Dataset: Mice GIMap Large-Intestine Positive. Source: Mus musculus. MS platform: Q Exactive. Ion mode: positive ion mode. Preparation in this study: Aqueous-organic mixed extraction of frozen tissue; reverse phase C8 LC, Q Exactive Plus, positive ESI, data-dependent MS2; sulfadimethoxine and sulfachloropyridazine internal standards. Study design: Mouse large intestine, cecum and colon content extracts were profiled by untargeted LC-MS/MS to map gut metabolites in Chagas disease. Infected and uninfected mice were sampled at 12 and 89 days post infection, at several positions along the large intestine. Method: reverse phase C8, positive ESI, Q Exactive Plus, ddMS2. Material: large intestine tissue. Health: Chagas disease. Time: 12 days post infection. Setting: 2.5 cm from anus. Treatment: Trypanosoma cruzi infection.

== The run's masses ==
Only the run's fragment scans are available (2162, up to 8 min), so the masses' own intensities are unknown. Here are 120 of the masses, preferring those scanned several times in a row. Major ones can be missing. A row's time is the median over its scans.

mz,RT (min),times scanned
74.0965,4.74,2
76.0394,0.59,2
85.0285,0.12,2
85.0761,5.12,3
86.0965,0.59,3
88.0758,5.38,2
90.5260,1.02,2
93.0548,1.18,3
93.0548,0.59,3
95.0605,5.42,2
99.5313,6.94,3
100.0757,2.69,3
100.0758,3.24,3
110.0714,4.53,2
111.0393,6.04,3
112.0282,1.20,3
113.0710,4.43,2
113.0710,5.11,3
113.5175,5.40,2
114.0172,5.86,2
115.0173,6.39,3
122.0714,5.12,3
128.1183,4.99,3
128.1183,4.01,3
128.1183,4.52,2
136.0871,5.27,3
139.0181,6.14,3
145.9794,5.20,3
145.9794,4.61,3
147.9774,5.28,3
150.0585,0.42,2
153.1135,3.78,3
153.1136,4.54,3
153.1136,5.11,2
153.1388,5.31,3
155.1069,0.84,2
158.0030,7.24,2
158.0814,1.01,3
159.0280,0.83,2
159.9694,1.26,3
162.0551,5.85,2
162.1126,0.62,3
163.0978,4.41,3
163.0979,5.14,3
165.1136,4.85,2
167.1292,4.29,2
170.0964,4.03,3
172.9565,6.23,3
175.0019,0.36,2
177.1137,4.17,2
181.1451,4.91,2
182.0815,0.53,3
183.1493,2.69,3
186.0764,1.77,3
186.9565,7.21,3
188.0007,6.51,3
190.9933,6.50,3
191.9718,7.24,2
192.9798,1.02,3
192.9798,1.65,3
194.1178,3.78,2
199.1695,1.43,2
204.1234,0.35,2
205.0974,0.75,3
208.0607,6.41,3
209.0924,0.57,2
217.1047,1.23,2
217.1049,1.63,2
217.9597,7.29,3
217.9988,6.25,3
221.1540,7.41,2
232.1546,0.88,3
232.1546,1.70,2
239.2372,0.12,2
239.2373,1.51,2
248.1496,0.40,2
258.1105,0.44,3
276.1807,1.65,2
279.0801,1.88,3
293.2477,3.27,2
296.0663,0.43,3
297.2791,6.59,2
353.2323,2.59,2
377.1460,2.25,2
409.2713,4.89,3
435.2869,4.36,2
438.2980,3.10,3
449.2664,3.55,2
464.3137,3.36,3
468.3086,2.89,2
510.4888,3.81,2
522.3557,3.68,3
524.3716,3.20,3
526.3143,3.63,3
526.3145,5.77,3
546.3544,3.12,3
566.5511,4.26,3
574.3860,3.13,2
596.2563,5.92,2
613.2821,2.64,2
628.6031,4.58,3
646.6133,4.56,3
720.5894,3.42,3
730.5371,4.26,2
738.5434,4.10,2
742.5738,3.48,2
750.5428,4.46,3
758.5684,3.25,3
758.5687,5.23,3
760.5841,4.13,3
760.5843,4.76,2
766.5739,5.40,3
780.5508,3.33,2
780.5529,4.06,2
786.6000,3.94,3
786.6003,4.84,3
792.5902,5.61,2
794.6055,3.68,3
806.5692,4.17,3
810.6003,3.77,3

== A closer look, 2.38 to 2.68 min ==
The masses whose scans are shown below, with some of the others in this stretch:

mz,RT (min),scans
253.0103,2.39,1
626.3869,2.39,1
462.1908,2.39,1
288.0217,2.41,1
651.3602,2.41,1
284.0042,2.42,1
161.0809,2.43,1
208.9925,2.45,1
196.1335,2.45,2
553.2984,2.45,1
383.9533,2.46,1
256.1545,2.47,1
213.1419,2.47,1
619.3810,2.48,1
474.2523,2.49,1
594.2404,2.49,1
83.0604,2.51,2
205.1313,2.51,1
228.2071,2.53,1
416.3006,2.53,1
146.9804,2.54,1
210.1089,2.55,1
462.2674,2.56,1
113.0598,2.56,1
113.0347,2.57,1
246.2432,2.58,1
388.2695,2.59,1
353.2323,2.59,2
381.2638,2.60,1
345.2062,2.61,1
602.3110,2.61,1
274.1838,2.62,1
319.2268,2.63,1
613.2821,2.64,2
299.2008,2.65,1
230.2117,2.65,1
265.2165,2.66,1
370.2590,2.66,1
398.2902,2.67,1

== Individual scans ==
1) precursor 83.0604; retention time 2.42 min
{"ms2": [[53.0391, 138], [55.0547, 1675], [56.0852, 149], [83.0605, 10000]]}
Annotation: Composition C4H7N2+; not identified further.

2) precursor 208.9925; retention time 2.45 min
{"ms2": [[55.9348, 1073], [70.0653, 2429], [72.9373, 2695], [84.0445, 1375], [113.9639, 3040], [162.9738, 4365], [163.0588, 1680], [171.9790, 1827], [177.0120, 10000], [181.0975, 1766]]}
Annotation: Formula: undetermined. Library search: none.

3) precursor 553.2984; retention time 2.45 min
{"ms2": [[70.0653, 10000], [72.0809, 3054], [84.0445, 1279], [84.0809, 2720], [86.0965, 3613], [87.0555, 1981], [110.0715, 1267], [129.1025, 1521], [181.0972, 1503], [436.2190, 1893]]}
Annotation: Small ions: 129.1025 C6H13N2O+, 110.0715 C5H8N3+, 87.0555 C3H7N2O+, 86.0965 C5H12N+, 84.0809 C5H10N+, 84.0445 C4H6NO+, 72.0809 C4H10N+, 70.0653 C4H8N+. Possible markers: 86.0965 (leucine or isoleucine immonium), 84.0809 (lysine or pipecolate immonium), 70.0653 (proline immonium). Candidate ion formulas, none certain: C25H41N6O8+ 0.30. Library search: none.

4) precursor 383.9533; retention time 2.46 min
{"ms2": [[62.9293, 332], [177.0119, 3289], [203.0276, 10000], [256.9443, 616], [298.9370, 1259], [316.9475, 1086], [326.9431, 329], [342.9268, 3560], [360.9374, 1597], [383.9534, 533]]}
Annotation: Likely inorganic or metal-containing ion.

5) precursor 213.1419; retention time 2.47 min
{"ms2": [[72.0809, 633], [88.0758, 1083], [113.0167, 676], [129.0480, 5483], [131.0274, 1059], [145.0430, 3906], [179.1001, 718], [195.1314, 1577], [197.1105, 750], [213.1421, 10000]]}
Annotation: Precursor loses H2O to 195.1314. Small ions: 72.0809 C4H10N+. Formula: undetermined. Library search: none.

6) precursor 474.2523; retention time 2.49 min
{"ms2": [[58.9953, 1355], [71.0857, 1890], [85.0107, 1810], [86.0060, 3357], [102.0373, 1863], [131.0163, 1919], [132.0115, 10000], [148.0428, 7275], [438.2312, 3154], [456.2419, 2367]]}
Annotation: Ion C23H40NO7S+, likely [M+H]+ of C23H39NO7S; structure open. Class: Carboxylic acids and derivatives.
Peak assignments:
58.9953: C2H3S+
71.0857: C5H11+
85.0107: C4H5S+
86.0060: C3H4NS+
102.0373: C4H8NS+
131.0163: C5H7O2S+
132.0115: C4H6NO2S+
148.0428: C5H10NO2S+
438.2312: C23H36NO5S+
456.2419: C23H38NO6S+

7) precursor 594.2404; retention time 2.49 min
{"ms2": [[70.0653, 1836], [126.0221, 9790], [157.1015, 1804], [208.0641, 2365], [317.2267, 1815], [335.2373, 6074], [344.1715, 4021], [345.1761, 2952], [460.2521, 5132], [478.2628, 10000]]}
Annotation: Ion C26H44NO10S2+, likely [M+H]+ of C26H43NO10S2; structure open.
Peak assignments:
70.0653: C4H8N+
126.0221: C2H8NO3S+
157.1015: C12H13+
208.0641: C7H14NO4S+
317.2267: C24H29+
335.2373: C24H31O+
345.1761: C13H29O10+
Candidates for C26H43NO10S2 [M+H]+, with the chance of each:
CC(CCC(=O)NCCS(=O)(=O)O)C1CCC2C3C(=O)CC4CC(OS(=O)(=O)O)CCC4(C)C3CC(O)C12C (in silico): 14%
other: 86%

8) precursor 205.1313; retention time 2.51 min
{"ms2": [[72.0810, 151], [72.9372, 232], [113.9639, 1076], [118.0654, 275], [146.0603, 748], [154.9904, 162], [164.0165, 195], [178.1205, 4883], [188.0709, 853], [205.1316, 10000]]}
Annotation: Ion formula probably C10H18N2NaO+.
Peak assignments:
118.0654: C8H8N+
178.1205: C9H17NNaO+
205.1316: C10H18N2NaO+ precursor

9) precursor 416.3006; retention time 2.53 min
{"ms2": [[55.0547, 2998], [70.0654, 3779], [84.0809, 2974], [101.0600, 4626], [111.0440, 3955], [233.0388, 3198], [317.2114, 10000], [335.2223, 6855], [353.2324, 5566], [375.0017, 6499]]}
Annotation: Ion formula probably C22H42NO6+. Another ion of the same compound would help confirm this.
Peak assignments:
55.0547: C4H7+
70.0654: C4H8N+
84.0809: C5H10N+
101.0600: C5H9O2+
111.0440: C6H7O2+
317.2114: C20H29O3+
335.2223: C20H31O4+
353.2324: C20H33O5+

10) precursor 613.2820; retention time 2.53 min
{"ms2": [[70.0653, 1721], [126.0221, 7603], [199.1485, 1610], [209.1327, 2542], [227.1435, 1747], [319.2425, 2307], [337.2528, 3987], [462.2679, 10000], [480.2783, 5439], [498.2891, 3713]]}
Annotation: Composition C26H49N2O10S2+; not identified further. Class: Steroids and steroid derivatives.
Peak assignments:
70.0653: C4H8N+
126.0221: C2H8NO3S+
199.1485: C15H19+
227.1435: C16H19O+

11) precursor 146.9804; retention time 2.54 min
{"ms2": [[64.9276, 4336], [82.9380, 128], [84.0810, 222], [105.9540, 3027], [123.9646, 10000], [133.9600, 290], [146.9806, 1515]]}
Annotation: Likely inorganic or metal-containing ion.

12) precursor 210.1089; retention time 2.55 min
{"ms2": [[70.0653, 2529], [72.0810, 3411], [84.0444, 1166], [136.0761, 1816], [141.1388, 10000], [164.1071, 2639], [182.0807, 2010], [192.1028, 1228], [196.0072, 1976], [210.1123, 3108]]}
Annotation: Small ions: 84.0444 C4H6NO+, 72.0810 C4H10N+, 70.0653 C4H8N+. Possible markers: 70.0653 (proline immonium). Formula: undetermined. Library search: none.

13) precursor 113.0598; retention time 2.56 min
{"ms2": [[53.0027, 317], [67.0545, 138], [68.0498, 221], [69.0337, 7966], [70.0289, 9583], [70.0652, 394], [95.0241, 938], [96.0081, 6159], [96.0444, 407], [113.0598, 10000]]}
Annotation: Composition C6H9O2+; not identified further.

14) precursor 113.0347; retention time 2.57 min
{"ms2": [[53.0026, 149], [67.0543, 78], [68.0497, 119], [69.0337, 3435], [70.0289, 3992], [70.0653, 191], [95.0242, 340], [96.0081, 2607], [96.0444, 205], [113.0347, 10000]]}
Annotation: [M+H]+ of C4H4N2O2; a weak lead is Uracil, O=c1cc[nH]c(=O)[nH]1 or something close to it. Class: Diazines.
Peak assignments:
70.0289: C3H4NO+
95.0242: C4H3N2O+
96.0081: C4H2NO2+
113.0347: C4H5N2O2+ precursor
Candidates for C4H4N2O2 [M+H]+, with the chance of each:
Uracil, O=c1cc[nH]c(=O)[nH]1: 44%
other: 56%

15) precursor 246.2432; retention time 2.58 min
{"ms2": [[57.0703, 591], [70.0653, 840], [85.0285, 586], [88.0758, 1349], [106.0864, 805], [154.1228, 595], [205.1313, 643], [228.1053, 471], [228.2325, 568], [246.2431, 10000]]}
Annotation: Ion C14H32NO2+, likely [M+H]+ of C14H31NO2; structure open.
Peak assignments:
57.0703: C4H9+
70.0653: C4H8N+
88.0758: C4H10NO+
106.0864: C4H12NO2+
228.2325: C14H30NO+
246.2431: C14H32NO2+ precursor
Candidates, with the chance of each:
2-[decyl(2-hydroxyethyl)amino]ethanol, CCCCCCCCCCN(CCO)CCO as [M+H]+: 40%
Myristic acid, CCCCCCCCCCCCCC(=O)O as [M+NH4]+: 26%
other: 34%

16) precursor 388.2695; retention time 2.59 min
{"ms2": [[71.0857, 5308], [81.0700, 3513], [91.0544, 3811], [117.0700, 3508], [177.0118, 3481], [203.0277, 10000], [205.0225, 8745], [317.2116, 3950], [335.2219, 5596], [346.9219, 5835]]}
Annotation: Ion C20H38NO6+, likely [M+NH4]+ of C20H34O6; structure open.
Peak assignments:
71.0857: C5H11+
81.0700: C6H9+
91.0544: C7H7+
117.0700: C9H9+
317.2116: C20H29O3+
335.2219: C20H31O4+
Candidates for C20H34O6 [M+NH4]+, with the chance of each:
CCCCCC(=O)CCC1OC(O)CC(O)C1CC=CCCCC(=O)O: 15%
CCCCCC1OC(C(O)C=CC(O)CC=CCCCC(=O)O)CC1O: 5%
CCCCCC(O)C1CC(O)C(C=CC(O)CC=CCCCC(=O)O)O1: 4%
other: 76%

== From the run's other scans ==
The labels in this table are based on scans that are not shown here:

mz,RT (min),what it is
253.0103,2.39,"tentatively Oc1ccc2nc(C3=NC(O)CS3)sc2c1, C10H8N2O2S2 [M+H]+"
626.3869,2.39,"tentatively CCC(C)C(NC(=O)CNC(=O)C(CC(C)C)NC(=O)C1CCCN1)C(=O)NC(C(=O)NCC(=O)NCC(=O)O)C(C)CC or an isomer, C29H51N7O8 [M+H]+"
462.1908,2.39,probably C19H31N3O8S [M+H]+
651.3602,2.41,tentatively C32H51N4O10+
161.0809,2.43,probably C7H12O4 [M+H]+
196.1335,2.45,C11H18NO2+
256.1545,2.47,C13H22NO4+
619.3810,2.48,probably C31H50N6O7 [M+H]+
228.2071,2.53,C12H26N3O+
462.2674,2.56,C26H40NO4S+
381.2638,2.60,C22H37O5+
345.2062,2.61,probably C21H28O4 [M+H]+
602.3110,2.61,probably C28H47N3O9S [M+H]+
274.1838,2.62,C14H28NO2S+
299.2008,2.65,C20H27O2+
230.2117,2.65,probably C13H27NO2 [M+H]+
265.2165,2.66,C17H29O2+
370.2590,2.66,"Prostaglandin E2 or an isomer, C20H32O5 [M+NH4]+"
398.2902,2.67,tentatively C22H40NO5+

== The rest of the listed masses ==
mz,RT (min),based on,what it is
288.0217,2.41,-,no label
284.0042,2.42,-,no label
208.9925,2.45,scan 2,no label
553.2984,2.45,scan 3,no label
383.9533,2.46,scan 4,probably an inorganic or metal-containing ion
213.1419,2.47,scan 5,no label
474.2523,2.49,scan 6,probably C23H39NO7S [M+H]+
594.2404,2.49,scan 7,probably C26H43NO10S2 [M+H]+
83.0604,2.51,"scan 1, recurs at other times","probably C4H7N2+ (perhaps background, or a peak's tail)"
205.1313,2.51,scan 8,tentatively C10H18N2NaO+
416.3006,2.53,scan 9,tentatively C22H42NO6+
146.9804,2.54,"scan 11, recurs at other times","probably an inorganic or metal-containing ion (perhaps background, or a peak's tail)"
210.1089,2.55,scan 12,no label
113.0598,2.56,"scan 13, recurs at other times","probably C6H9O2+ (perhaps background, or a peak's tail)"
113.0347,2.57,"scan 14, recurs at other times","tentatively Uracil or an isomer, C4H4N2O2 [M+H]+ (perhaps background, or a peak's tail)"
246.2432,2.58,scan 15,probably C14H31NO2 [M+H]+
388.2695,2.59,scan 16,probably C20H34O6 [M+NH4]+
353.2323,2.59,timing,probably [M+H]+ of the molecule that gives 370.2590 (Prostaglandin E2 or an isomer)
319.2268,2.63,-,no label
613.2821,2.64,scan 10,C26H49N2O10S2+

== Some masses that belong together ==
- At 2.66 min, 2 masses probably come from one molecule, Prostaglandin E2 or an isomer (C20H32O5): 370.2590 [M+NH4]+ and 353.2323 [M+H]+.